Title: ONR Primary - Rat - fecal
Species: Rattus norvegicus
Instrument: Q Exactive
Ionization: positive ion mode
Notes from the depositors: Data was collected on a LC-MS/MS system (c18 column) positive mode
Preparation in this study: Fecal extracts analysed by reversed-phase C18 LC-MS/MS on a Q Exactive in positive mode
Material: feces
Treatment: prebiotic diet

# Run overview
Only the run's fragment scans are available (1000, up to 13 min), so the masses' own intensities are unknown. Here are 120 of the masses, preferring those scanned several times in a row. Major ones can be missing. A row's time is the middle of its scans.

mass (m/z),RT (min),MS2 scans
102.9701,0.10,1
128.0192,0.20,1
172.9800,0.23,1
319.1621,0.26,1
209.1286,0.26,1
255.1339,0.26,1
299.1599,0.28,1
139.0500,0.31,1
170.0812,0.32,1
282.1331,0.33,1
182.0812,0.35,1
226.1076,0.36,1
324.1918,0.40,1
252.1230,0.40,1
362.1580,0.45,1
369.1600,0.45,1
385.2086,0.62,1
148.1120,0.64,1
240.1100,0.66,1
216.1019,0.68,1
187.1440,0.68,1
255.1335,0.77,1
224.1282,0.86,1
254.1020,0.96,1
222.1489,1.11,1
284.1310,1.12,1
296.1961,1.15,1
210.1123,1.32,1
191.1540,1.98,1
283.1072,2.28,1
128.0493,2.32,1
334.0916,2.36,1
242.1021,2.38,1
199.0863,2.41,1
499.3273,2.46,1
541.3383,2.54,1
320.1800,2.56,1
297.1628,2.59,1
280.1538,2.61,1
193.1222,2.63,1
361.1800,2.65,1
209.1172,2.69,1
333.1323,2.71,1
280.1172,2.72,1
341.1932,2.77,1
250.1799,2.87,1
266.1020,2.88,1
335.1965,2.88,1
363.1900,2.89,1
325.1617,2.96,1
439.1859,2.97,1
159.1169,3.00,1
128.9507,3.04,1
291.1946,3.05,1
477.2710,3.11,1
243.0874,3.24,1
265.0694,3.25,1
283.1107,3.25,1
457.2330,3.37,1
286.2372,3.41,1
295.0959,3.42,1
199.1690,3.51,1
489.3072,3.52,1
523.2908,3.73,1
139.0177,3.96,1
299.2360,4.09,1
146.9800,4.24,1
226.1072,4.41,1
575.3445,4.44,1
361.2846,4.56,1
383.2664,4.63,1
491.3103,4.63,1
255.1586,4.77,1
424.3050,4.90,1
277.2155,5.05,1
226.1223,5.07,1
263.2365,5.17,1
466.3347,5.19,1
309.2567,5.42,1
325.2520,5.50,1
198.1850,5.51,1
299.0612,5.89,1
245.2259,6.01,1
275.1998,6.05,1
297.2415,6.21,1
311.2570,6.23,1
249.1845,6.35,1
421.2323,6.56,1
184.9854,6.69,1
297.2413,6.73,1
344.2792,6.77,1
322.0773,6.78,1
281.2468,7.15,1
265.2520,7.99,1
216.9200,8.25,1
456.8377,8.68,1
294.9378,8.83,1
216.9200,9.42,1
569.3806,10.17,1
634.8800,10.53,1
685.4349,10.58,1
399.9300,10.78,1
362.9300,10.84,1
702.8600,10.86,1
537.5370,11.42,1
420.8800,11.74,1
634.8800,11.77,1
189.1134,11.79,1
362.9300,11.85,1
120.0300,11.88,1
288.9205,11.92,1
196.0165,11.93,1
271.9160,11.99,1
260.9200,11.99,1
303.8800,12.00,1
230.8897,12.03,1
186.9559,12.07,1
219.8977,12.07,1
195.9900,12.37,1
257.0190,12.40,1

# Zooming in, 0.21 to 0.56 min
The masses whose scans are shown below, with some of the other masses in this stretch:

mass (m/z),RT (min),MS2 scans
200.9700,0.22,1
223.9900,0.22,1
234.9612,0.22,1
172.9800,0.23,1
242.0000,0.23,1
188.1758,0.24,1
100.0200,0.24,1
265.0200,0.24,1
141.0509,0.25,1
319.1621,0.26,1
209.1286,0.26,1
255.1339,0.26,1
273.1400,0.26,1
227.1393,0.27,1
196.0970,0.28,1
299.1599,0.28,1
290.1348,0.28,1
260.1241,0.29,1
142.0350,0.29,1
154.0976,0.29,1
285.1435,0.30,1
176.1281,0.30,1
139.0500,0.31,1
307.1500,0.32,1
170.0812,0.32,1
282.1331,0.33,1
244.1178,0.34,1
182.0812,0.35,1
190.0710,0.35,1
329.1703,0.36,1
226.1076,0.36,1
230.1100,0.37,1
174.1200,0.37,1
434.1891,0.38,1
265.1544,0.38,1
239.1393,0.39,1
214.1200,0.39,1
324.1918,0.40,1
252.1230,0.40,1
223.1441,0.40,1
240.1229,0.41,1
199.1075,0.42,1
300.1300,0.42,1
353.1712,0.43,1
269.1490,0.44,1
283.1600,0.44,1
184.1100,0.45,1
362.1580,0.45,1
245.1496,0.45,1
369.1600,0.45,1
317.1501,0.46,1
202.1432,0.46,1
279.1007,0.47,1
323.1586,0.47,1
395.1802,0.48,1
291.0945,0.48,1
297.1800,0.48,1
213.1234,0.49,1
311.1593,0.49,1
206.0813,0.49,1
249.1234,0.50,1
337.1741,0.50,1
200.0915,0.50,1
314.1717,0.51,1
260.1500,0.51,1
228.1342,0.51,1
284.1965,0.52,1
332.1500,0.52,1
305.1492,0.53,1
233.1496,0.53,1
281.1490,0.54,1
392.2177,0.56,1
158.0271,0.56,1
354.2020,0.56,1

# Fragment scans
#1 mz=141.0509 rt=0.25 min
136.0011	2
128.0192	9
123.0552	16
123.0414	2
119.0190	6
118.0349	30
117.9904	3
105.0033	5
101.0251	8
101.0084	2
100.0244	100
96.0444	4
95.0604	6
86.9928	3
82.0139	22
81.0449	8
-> Probably not a sample metabolite as such: magnesium adduct ion, MgC4H9N2O2+. Estimated probability 0.52.

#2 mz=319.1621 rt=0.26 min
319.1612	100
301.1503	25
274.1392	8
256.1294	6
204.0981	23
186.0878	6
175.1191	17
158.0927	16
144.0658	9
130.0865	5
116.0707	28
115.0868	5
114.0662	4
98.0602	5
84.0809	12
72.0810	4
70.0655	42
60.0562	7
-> Likely formula C12H22N4O6 ([M+H]+, ion C12H23N4O6+). Estimated probability 0.86.
Peak assignments: m/z 70.0655 C4H8N+ | m/z 72.0810 C4H10N+ | m/z 84.0809 C5H10N+ | m/z 98.0602 C5H8NO+ | m/z 114.0662 C4H8N3O+ | m/z 115.0868 C5H11N2O+ | m/z 116.0707 C5H10NO2+ | m/z 130.0865 C6H12NO2+ | m/z 144.0658 C6H10NO3+ | m/z 158.0927 C6H12N3O2+ | m/z 175.1191 C6H15N4O2+ | m/z 186.0878 C7H12N3O3+ | m/z 204.0981 C7H14N3O4+ | m/z 256.1294 C11H18N3O4+ | m/z 274.1392 C11H20N3O5+ | m/z 301.1503 C12H21N4O5+ | m/z 319.1612 C12H23N4O6+ precursor
Possible structures for C12H22N4O6 [M+H]+ (probability): Imidazolone A, NC(CCCN=C1NC(=O)C(CC(O)C(O)CO)N1)C(=O)O, p=0.32 | NC1=NC(CC(O)C(O)CO)C(=O)N1CCCC(N)C(=O)O, p=0.09 | N=C1NC(=O)C(CC(O)C(O)CO)N1CCCC(N)C(=O)O, p=0.07 | CC1(O)NC(=NCCCC(N)C(=O)O)NC(C)(C(=O)O)C1O, p=0.04 | something else, p=0.48

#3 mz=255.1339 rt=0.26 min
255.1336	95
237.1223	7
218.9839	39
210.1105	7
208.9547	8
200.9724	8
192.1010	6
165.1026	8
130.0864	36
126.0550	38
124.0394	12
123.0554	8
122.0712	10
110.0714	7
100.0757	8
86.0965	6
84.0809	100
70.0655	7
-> Likely formula C12H18N2O4 ([M+H]+, ion C12H19N2O4+). Estimated probability 0.81. Class: Carboxylic acids and derivatives.
Peak assignments: m/z 70.0655 C4H8N+ | m/z 84.0809 C5H10N+ | m/z 86.0965 C5H12N+ | m/z 100.0757 C5H10NO+ | m/z 123.0554 C6H7N2O+ | m/z 124.0394 C6H6NO2+ | m/z 126.0550 C6H8NO2+ | m/z 130.0864 C6H12NO2+ | m/z 165.1026 C9H13N2O+ | m/z 192.1010 C11H14NO2+ | m/z 237.1223 C12H17N2O3+ | m/z 255.1336 C12H19N2O4+ precursor
Possible structures for C12H18N2O4 [M+H]+ (probability): Pyridosine, Cc1cc(=O)c(O)cn1CCCCC(N)C(=O)O, p=0.08 | Furosine, NC(CCCCNCC(=O)c1ccco1)C(=O)O, p=0.06 | something else, p=0.86

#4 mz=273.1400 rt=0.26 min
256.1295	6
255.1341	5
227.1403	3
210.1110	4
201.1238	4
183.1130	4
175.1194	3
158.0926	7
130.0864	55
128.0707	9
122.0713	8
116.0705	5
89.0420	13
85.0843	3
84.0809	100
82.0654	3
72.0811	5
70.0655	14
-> Ion formula probably C10H22N2NaO5+. Another ion of the same compound would help confirm this. Estimated probability 0.62.
Peak assignments: m/z 70.0655 C4H8N+ | m/z 72.0811 C4H10N+ | m/z 84.0809 C5H10N+ | m/z 116.0705 C5H10NO2+ | m/z 128.0707 C6H10NO2+ | m/z 130.0864 C6H12NO2+ | m/z 183.1130 C9H15N2O2+ | m/z 201.1238 C9H17N2O3+ | m/z 210.1110 C9H17NNaO3+

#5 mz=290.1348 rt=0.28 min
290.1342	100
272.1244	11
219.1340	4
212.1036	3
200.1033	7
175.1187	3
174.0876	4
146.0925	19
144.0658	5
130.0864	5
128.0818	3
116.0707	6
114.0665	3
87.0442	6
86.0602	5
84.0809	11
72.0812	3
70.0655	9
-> Ion formula probably C11H20N3O6+. This scan alone may not settle the call. Estimated probability 0.88.
Peak assignments: m/z 70.0655 C4H8N+ | m/z 72.0812 C4H10N+ | m/z 84.0809 C5H10N+ | m/z 86.0602 C4H8NO+ | m/z 87.0442 C4H7O2+ | m/z 114.0665 C4H8N3O+ | m/z 116.0707 C5H10NO2+ | m/z 128.0818 C5H10N3O+ | m/z 130.0864 C6H12NO2+ | m/z 144.0658 C6H10NO3+ | m/z 146.0925 C5H12N3O2+ | m/z 174.0876 C6H12N3O3+ | m/z 200.1033 C8H14N3O3+ | m/z 212.1036 C9H14N3O3+ | m/z 219.1340 C9H19N2O4+ | m/z 272.1244 C11H18N3O5+ | m/z 290.1342 C11H20N3O6+ precursor

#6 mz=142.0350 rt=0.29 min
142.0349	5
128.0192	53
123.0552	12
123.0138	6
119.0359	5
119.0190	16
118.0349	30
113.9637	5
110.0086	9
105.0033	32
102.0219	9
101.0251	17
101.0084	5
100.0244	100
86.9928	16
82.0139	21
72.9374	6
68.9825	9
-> Probably not a sample metabolite as such: magnesium adduct ion, MgC4H8NO3+. Estimated probability 0.57.

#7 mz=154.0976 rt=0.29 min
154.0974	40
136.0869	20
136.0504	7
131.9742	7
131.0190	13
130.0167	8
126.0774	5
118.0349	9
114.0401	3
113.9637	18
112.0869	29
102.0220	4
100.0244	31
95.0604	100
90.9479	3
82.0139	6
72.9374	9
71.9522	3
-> Ion formula probably C7H12N3O+. Another ion of the same compound would help confirm this. Estimated probability 0.69.
Peak assignments: m/z 95.0604 C5H7N2+ | m/z 112.0869 C5H10N3+ | m/z 136.0869 C7H10N3+ | m/z 154.0974 C7H12N3O+ precursor

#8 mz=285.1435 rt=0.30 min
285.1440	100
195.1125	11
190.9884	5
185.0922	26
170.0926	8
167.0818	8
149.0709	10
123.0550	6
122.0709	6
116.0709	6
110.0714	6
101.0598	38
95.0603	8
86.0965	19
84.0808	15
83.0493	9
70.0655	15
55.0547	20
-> Ion formula probably C13H21N2O5+. Estimated probability 0.73.
Peak assignments: m/z 55.0547 C4H7+ | m/z 70.0655 C4H8N+ | m/z 83.0493 C5H7O+ | m/z 84.0808 C5H10N+ | m/z 86.0965 C5H12N+ | m/z 95.0603 C5H7N2+ | m/z 101.0598 C5H9O2+ | m/z 116.0709 C5H10NO2+ | m/z 123.0550 C6H7N2O+ | m/z 149.0709 C8H9N2O+ | m/z 167.0818 C8H11N2O2+ | m/z 185.0922 C8H13N2O3+ | m/z 195.1125 C10H15N2O2+ | m/z 285.1440 C13H21N2O5+ precursor

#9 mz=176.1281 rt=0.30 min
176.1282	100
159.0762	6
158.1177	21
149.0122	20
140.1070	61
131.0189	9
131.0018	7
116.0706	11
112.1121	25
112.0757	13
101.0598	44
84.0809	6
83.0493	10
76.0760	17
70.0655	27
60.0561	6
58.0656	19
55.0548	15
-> Tentatively 5-(2-hydroxypropylamino)pentanoic acid, CC(O)CNCCCCC(=O)O (C8H17NO3, [M+H]+). Estimated probability 0.62.
Peak assignments: m/z 55.0548 C4H7+ | m/z 58.0656 C3H8N+ | m/z 70.0655 C4H8N+ | m/z 76.0760 C3H10NO+ | m/z 83.0493 C5H7O+ | m/z 84.0809 C5H10N+ | m/z 101.0598 C5H9O2+ | m/z 112.0757 C6H10NO+ | m/z 112.1121 C7H14N+ | m/z 116.0706 C5H10NO2+ | m/z 140.1070 C8H14NO+ | m/z 158.1177 C8H16NO2+ | m/z 176.1282 C8H18NO3+ precursor
Possible structures for C8H17NO3 [M+H]+ (probability): 5-(2-hydroxypropylamino)pentanoic acid, CC(O)CNCCCCC(=O)O, p=0.62 | 5-(3-hydroxypropylamino)pentanoic acid, O=C(O)CCCCNCCCO, p=0.09 | something else, p=0.29

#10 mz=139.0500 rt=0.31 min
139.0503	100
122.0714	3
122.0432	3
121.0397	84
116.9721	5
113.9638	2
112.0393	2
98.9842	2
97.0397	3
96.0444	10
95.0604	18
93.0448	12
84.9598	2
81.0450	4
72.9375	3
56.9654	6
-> Composition C6H7N2O2+; not identified further. Possibly formed in the source. Estimated probability 1.00.
Peak assignments: m/z 81.0450 C4H5N2+ | m/z 93.0448 C5H5N2+ | m/z 95.0604 C5H7N2+ | m/z 96.0444 C5H6NO+ | m/z 121.0397 C6H5N2O+ | m/z 139.0503 C6H7N2O2+ precursor

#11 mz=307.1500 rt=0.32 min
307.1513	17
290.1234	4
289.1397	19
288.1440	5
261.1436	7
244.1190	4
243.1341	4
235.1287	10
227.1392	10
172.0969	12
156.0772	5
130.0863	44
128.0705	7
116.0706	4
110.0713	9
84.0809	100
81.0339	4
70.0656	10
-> Likely formula C12H22N2O7 ([M+H]+, ion C12H23N2O7+). Estimated probability 0.98. Class: Carboxylic acids and derivatives.
Peak assignments: m/z 70.0656 C4H8N+ | m/z 81.0339 C5H5O+ | m/z 84.0809 C5H10N+ | m/z 128.0705 C6H10NO2+ | m/z 130.0863 C6H12NO2+ | m/z 172.0969 C8H14NO3+ | m/z 227.1392 C11H19N2O3+ | m/z 235.1287 C9H19N2O5+ | m/z 243.1341 C11H19N2O4+ | m/z 244.1190 C11H18NO5+ | m/z 261.1436 C11H21N2O5+ | m/z 289.1397 C12H21N2O6+ | m/z 290.1234 C12H20NO7+ | m/z 307.1513 C12H23N2O7+ precursor

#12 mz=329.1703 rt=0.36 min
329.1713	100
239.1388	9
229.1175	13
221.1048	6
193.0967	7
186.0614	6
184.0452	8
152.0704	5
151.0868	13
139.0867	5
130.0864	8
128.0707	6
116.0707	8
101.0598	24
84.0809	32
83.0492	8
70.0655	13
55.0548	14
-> Ion C15H25N2O6+; neutral C15H24N2O6, RDBE 5; structure open.
Peak assignments: m/z 55.0548 C4H7+ | m/z 70.0655 C4H8N+ | m/z 83.0492 C5H7O+ | m/z 84.0809 C5H10N+ | m/z 101.0598 C5H9O2+ | m/z 116.0707 C5H10NO2+ | m/z 128.0707 C6H10NO2+ | m/z 130.0864 C6H12NO2+ | m/z 139.0867 C7H11N2O+ | m/z 151.0868 C8H11N2O+ | m/z 152.0704 C8H10NO2+ | m/z 193.0967 C10H13N2O2+ | m/z 221.1048 C12H15NO3+• | m/z 229.1175 C10H17N2O4+ | m/z 239.1388 C12H19N2O3+ | m/z 329.1713 C15H25N2O6+ precursor

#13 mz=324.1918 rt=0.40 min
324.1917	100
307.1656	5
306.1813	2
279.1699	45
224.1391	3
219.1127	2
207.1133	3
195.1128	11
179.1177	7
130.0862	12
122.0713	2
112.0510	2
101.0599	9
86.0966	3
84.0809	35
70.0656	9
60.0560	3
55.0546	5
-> Formula C16H25N3O4 ([M+H]+), rings plus double bonds: 6. No structure assigned.
Peak assignments: m/z 55.0546 C4H7+ | m/z 70.0656 C4H8N+ | m/z 84.0809 C5H10N+ | m/z 86.0966 C5H12N+ | m/z 101.0599 C5H9O2+ | m/z 112.0510 C4H6N3O+ | m/z 122.0713 C6H8N3+ | m/z 130.0862 C6H12NO2+ | m/z 179.1177 C10H15N2O+ | m/z 195.1128 C10H15N2O2+ | m/z 207.1133 C11H15N2O2+ | m/z 219.1127 C12H15N2O2+ | m/z 224.1391 C11H18N3O2+ | m/z 279.1699 C15H23N2O3+ | m/z 306.1813 C16H24N3O3+ | m/z 307.1656 C16H23N2O4+ | m/z 324.1917 C16H26N3O4+ precursor

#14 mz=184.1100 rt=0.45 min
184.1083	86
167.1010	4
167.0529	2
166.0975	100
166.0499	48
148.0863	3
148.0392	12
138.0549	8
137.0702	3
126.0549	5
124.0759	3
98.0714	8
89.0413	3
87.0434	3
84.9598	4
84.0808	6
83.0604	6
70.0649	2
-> Fragments with one fitting formula: 84.0808 C5H10N+, 83.0604 C4H7N2+.

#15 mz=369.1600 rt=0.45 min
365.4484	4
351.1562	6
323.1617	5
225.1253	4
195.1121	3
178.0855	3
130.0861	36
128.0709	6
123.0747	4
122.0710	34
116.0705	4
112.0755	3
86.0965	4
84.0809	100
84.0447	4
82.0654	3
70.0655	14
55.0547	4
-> Fragments with one fitting formula: 128.0709 C6H10NO2+, 122.0710 C6H8N3+, 84.0809 C5H10N+, 70.0655 C4H8N+.

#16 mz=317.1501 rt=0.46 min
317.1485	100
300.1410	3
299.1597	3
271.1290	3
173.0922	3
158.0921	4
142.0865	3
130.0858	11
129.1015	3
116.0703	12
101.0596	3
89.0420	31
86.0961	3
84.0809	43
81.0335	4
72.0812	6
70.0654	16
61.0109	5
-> Fragments with one fitting formula: 173.0922 C7H13N2O3+, 158.0921 C6H12N3O2+, 142.0865 C7H12NO2+, 116.0703 C5H10NO2+, 86.0961 C5H12N+, 84.0809 C5H10N+, 72.0812 C4H10N+, 70.0654 C4H8N+.

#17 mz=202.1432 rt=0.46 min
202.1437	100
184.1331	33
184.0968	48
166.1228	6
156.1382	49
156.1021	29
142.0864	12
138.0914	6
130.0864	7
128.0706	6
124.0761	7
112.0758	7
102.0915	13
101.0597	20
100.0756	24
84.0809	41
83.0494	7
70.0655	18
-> Likely formula C10H19NO3 ([M+H]+, ion C10H20NO3+). Estimated probability 0.78.
Peak assignments: m/z 70.0655 C4H8N+ | m/z 83.0494 C5H7O+ | m/z 84.0809 C5H10N+ | m/z 100.0756 C5H10NO+ | m/z 101.0597 C5H9O2+ | m/z 102.0915 C5H12NO+ | m/z 112.0758 C6H10NO+ | m/z 124.0761 C7H10NO+ | m/z 128.0706 C6H10NO2+ | m/z 130.0864 C6H12NO2+ | m/z 138.0914 C8H12NO+ | m/z 142.0864 C7H12NO2+ | m/z 156.1021 C8H14NO2+ | m/z 156.1382 C9H18NO+ | m/z 166.1228 C10H16NO+ | m/z 184.1331 C10H18NO2+ | m/z 202.1437 C10H20NO3+ precursor
Possible structures for C10H19NO3 [M+H]+ (probability): CC(=O)CC(C)NC(C(=O)O)C(C)C, p=0.10 | something else, p=0.90

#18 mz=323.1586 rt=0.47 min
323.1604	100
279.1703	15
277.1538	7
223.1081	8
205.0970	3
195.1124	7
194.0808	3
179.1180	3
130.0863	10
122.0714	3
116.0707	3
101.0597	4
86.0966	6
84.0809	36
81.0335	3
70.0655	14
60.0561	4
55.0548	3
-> Composition C16H23N2O5+; not identified further. Estimated probability 0.91.
Peak assignments: m/z 55.0548 C4H7+ | m/z 70.0655 C4H8N+ | m/z 81.0335 C5H5O+ | m/z 84.0809 C5H10N+ | m/z 86.0966 C5H12N+ | m/z 101.0597 C5H9O2+ | m/z 116.0707 C5H10NO2+ | m/z 130.0863 C6H12NO2+ | m/z 179.1180 C10H15N2O+ | m/z 194.0808 C10H12NO3+ | m/z 195.1124 C10H15N2O2+ | m/z 205.0970 C11H13N2O2+ | m/z 223.1081 C11H15N2O3+ | m/z 277.1538 C15H21N2O3+ | m/z 279.1703 C15H23N2O3+ | m/z 323.1604 C16H23N2O5+ precursor

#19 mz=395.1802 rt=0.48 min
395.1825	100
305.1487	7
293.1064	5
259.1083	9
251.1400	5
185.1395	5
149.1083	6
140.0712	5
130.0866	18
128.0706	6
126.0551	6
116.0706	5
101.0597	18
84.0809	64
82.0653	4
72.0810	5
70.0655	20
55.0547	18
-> Fragments with one fitting formula: 140.0712 C7H10NO2+, 130.0866 C6H12NO2+, 126.0551 C6H8NO2+, 116.0706 C5H10NO2+, 84.0809 C5H10N+, 82.0653 C5H8N+, 72.0810 C4H10N+, 70.0655 C4H8N+, 55.0547 C4H7+. Tentative formulas, best first: C19H27N2O7+, score 0.48.

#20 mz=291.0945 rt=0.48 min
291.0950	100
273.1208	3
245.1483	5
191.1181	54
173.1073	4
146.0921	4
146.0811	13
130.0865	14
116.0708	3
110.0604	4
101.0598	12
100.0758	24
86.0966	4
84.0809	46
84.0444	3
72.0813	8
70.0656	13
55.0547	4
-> Ion formula probably C12H16N2NaO5+. Another ion of the same compound would help confirm this. Estimated probability 0.56.
Peak assignments: m/z 55.0547 C4H7+ | m/z 70.0656 C4H8N+ | m/z 72.0813 C4H10N+ | m/z 84.0444 C4H6NO+ | m/z 84.0809 C5H10N+ | m/z 86.0966 C5H12N+ | m/z 100.0758 C5H10NO+ | m/z 101.0598 C5H9O2+ | m/z 110.0604 C6H8NO+ | m/z 116.0708 C5H10NO2+ | m/z 130.0865 C6H12NO2+ | m/z 146.0811 C6H12NO3+ | m/z 173.1073 C11H13N2+ | m/z 291.0950 C12H16N2NaO5+ precursor

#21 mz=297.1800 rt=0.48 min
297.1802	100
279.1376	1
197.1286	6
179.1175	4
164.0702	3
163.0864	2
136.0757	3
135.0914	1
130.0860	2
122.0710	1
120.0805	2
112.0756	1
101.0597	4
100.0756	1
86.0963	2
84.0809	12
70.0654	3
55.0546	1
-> Ion C15H25N2O4+; neutral C15H24N2O4, RDBE 5; structure open.
Peak assignments: m/z 55.0546 C4H7+ | m/z 70.0654 C4H8N+ | m/z 84.0809 C5H10N+ | m/z 86.0963 C5H12N+ | m/z 100.0756 C5H10NO+ | m/z 101.0597 C5H9O2+ | m/z 112.0756 C6H10NO+ | m/z 120.0805 C8H10N+ | m/z 130.0860 C6H12NO2+ | m/z 135.0914 C8H11N2+ | m/z 136.0757 C8H10NO+ | m/z 163.0864 C9H11N2O+ | m/z 164.0702 C9H10NO2+ | m/z 179.1175 C10H15N2O+ | m/z 197.1286 C10H17N2O2+ | m/z 297.1802 C15H25N2O4+ precursor

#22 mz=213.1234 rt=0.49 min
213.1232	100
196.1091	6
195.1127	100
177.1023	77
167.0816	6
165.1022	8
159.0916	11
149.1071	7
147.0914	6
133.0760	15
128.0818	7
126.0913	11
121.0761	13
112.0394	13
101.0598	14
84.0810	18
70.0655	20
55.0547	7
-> Composition C10H17N2O3+; not identified further. Estimated probability 0.97.
Peak assignments: m/z 55.0547 C4H7+ | m/z 70.0655 C4H8N+ | m/z 84.0810 C5H10N+ | m/z 101.0598 C5H9O2+ | m/z 112.0394 C5H6NO2+ | m/z 121.0761 C7H9N2+ | m/z 126.0913 C7H12NO+ | m/z 133.0760 C8H9N2+ | m/z 147.0914 C9H11N2+ | m/z 149.1071 C9H13N2+ | m/z 159.0916 C10H11N2+ | m/z 165.1022 C9H13N2O+ | m/z 167.0816 C8H11N2O2+ | m/z 177.1023 C10H13N2O+ | m/z 195.1127 C10H15N2O2+ | m/z 213.1232 C10H17N2O3+ precursor

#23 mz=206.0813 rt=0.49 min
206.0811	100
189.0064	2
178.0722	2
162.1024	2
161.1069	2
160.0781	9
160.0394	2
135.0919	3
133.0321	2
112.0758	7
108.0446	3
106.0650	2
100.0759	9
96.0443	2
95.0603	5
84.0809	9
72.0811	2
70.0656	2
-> Mass differences fit C2H6O to 160.0394. Fragments with one fitting formula: 108.0446 C6H6NO+, 106.0650 C7H8N+, 100.0759 C5H10NO+, 95.0603 C5H7N2+, 84.0809 C5H10N+, 70.0656 C4H8N+.

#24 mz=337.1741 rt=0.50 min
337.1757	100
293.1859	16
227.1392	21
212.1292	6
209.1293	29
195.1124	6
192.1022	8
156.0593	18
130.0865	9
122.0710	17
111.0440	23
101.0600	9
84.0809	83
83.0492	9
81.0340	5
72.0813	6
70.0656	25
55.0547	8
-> Mass differences fit CO2 to 293.1859. Fragments with one fitting formula: 130.0865 C6H12NO2+, 122.0710 C6H8N3+, 101.0600 C5H9O2+, 84.0809 C5H10N+, 81.0340 C5H5O+, 72.0813 C4H10N+, 70.0656 C4H8N+, 55.0547 C4H7+. Tentative formulas, best first: C17H25N2O5+, score 0.08.

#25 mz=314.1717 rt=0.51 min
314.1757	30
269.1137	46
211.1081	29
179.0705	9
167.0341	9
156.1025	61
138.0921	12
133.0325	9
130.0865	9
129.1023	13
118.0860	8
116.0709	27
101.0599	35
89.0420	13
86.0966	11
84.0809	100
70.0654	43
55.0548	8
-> Ion formula probably C14H24N3O5+. Another ion of the same compound would help confirm this. Estimated probability 0.54.
Peak assignments: m/z 55.0548 C4H7+ | m/z 70.0654 C4H8N+ | m/z 84.0809 C5H10N+ | m/z 86.0966 C5H12N+ | m/z 101.0599 C5H9O2+ | m/z 116.0709 C5H10NO2+ | m/z 118.0860 C5H12NO2+ | m/z 129.1023 C6H13N2O+ | m/z 130.0865 C6H12NO2+ | m/z 138.0921 C8H12NO+ | m/z 156.1025 C8H14NO2+ | m/z 167.0341 C8H7O4+ | m/z 179.0705 C10H11O3+ | m/z 211.1081 C10H15N2O3+ | m/z 269.1137 C12H17N2O5+

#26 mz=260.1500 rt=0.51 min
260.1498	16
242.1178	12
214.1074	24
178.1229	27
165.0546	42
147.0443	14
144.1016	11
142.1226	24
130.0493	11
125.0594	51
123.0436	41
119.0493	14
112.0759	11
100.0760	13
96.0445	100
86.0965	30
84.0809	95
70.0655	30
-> Ion formula probably C12H22NO5+. Estimated probability 0.72.
Peak assignments: m/z 70.0655 C4H8N+ | m/z 84.0809 C5H10N+ | m/z 86.0965 C5H12N+ | m/z 96.0445 C5H6NO+ | m/z 100.0760 C5H10NO+ | m/z 112.0759 C6H10NO+ | m/z 119.0493 C8H7O+ | m/z 123.0436 C7H7O2+ | m/z 125.0594 C7H9O2+ | m/z 130.0493 C5H8NO3+ | m/z 142.1226 C8H16NO+ | m/z 144.1016 C7H14NO2+ | m/z 147.0443 C9H7O2+ | m/z 165.0546 C9H9O3+ | m/z 178.1229 C11H16NO+ | m/z 214.1074 C10H16NO4+ | m/z 260.1498 C12H22NO5+ precursor

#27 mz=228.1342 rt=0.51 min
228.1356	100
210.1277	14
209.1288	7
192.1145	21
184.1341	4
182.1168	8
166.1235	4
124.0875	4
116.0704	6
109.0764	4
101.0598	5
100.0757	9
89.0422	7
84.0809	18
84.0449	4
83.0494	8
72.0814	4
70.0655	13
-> Composition C10H18N3O3+; not identified further. Another ion of the same compound would help confirm this. Estimated probability 0.93.
Peak assignments: m/z 70.0655 C4H8N+ | m/z 72.0814 C4H10N+ | m/z 83.0494 C5H7O+ | m/z 84.0449 C4H6NO+ | m/z 84.0809 C5H10N+ | m/z 100.0757 C5H10NO+ | m/z 101.0598 C5H9O2+ | m/z 109.0764 C6H9N2+ | m/z 116.0704 C5H10NO2+ | m/z 124.0875 C6H10N3+ | m/z 228.1356 C10H18N3O3+ precursor

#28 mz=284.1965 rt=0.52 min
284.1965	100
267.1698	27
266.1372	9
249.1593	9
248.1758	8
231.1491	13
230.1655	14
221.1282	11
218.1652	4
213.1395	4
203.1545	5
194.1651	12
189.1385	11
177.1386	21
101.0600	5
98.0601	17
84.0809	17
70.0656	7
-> Ion formula probably C14H26N3O3+. This scan alone may not settle the call. Estimated probability 0.74.
Peak assignments: m/z 70.0656 C4H8N+ | m/z 84.0809 C5H10N+ | m/z 98.0601 C5H8NO+ | m/z 101.0600 C5H9O2+ | m/z 177.1386 C11H17N2+ | m/z 189.1385 C12H17N2+ | m/z 194.1651 C11H20N3+ | m/z 203.1545 C13H19N2+ | m/z 213.1395 C14H17N2+ | m/z 218.1652 C13H20N3+ | m/z 221.1282 C12H17N2O2+ | m/z 230.1655 C14H20N3+ | m/z 231.1491 C14H19N2O+ | m/z 248.1758 C14H22N3O+ | m/z 249.1593 C14H21N2O2+ | m/z 267.1698 C14H23N2O3+ | m/z 284.1965 C14H26N3O3+ precursor

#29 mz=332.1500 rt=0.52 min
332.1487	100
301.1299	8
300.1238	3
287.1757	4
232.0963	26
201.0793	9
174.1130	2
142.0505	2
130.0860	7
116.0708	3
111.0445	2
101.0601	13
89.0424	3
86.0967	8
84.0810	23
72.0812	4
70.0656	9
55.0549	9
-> Ion formula probably C18H22NO5+. Estimated probability 0.72.
Peak assignments: m/z 55.0549 C4H7+ | m/z 70.0656 C4H8N+ | m/z 72.0812 C4H10N+ | m/z 84.0810 C5H10N+ | m/z 86.0967 C5H12N+ | m/z 101.0601 C5H9O2+ | m/z 111.0445 C6H7O2+ | m/z 116.0708 C5H10NO2+ | m/z 130.0860 C6H12NO2+ | m/z 142.0505 C6H8NO3+ | m/z 174.1130 C8H16NO3+ | m/z 201.0793 C12H11NO2+• | m/z 232.0963 C13H14NO3+ | m/z 300.1238 C17H18NO4+ | m/z 301.1299 C17H19NO4+• | m/z 332.1487 C18H22NO5+ precursor

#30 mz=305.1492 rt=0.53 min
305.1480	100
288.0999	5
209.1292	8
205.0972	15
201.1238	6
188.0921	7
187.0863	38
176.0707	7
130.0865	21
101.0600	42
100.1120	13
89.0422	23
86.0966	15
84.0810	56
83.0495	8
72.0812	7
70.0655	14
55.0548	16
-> Ion formula probably C16H21N2O4+. Another ion of the same compound would help confirm this. Estimated probability 0.88.
Peak assignments: m/z 55.0548 C4H7+ | m/z 70.0655 C4H8N+ | m/z 72.0812 C4H10N+ | m/z 83.0495 C5H7O+ | m/z 84.0810 C5H10N+ | m/z 86.0966 C5H12N+ | m/z 100.1120 C6H14N+ | m/z 101.0600 C5H9O2+ | m/z 130.0865 C6H12NO2+ | m/z 176.0707 C10H10NO2+ | m/z 187.0863 C11H11N2O+ | m/z 201.1238 C9H17N2O3+ | m/z 205.0972 C11H13N2O2+ | m/z 209.1292 C11H17N2O2+ | m/z 305.1480 C16H21N2O4+ precursor

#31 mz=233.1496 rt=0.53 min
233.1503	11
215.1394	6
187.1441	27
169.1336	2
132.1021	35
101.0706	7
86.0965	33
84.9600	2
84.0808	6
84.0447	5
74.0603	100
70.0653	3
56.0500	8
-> Likely formula C10H20N2O4 ([M+H]+, ion C10H21N2O4+). Estimated probability 0.98. Class: Carboxylic acids and derivatives.
Peak assignments: m/z 56.0500 C3H6N+ | m/z 74.0603 C3H8NO+ | m/z 84.0447 C4H6NO+ | m/z 84.0808 C5H10N+ | m/z 86.0965 C5H12N+ | m/z 101.0706 C4H9N2O+ | m/z 132.1021 C6H14NO2+ | m/z 187.1441 C9H19N2O2+ | m/z 215.1394 C10H19N2O3+ | m/z 233.1503 C10H21N2O4+ precursor

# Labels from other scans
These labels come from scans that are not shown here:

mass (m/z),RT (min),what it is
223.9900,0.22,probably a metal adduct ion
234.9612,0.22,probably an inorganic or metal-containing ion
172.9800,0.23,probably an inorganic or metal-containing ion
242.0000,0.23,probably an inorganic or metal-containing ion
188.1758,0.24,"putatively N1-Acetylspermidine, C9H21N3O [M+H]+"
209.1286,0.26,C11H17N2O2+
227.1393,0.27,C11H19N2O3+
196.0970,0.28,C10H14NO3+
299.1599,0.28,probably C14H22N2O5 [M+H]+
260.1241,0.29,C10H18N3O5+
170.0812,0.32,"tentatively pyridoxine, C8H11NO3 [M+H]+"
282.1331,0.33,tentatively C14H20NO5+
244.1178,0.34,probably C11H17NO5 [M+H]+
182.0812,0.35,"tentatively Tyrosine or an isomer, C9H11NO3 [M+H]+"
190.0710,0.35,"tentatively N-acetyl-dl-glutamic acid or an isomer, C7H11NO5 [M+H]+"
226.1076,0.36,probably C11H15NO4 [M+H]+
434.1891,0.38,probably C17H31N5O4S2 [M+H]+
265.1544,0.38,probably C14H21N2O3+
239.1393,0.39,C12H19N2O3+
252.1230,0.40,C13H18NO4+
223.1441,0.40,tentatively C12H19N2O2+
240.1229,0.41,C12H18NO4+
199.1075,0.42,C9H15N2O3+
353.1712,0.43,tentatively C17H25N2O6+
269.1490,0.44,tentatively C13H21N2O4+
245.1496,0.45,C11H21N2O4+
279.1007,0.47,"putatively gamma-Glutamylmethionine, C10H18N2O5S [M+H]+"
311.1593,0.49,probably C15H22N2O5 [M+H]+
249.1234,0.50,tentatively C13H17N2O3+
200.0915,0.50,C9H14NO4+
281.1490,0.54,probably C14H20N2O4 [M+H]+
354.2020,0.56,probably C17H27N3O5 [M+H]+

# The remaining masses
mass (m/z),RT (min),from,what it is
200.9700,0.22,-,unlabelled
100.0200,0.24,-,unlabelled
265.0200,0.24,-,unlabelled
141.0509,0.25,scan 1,probably a magnesium adduct ion
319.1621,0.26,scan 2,probably C12H22N4O6 [M+H]+
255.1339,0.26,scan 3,probably C12H18N2O4 [M+H]+
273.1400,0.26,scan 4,tentatively C10H22N2NaO5+
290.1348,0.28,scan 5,tentatively C11H20N3O6+
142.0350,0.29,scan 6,probably a magnesium adduct ion
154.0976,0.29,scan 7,tentatively C7H12N3O+
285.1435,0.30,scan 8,tentatively C13H21N2O5+
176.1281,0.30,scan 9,"tentatively 5-(2-hydroxypropylamino)pentanoic acid, C8H17NO3 [M+H]+"
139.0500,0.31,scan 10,C6H7N2O2+
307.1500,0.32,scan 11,probably C12H22N2O7 [M+H]+
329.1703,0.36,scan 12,C15H25N2O6+
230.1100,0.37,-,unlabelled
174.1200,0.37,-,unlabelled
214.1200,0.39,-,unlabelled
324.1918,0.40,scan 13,probably C16H25N3O4 [M+H]+
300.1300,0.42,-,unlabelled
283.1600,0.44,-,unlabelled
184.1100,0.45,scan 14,unlabelled
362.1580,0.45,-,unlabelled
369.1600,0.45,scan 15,unlabelled
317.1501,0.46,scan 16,unlabelled
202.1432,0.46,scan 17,probably C10H19NO3 [M+H]+
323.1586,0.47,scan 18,C16H23N2O5+
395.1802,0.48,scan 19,unlabelled
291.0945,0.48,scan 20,tentatively C12H16N2NaO5+
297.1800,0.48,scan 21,C15H25N2O4+
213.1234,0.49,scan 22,C10H17N2O3+
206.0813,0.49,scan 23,unlabelled
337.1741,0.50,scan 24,unlabelled
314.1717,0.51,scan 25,tentatively C14H24N3O5+
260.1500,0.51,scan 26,tentatively C12H22NO5+
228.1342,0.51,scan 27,probably C10H18N3O3+
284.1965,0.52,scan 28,tentatively C14H26N3O3+
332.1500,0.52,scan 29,tentatively C18H22NO5+
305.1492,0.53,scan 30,tentatively C16H21N2O4+
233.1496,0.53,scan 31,probably C10H20N2O4 [M+H]+
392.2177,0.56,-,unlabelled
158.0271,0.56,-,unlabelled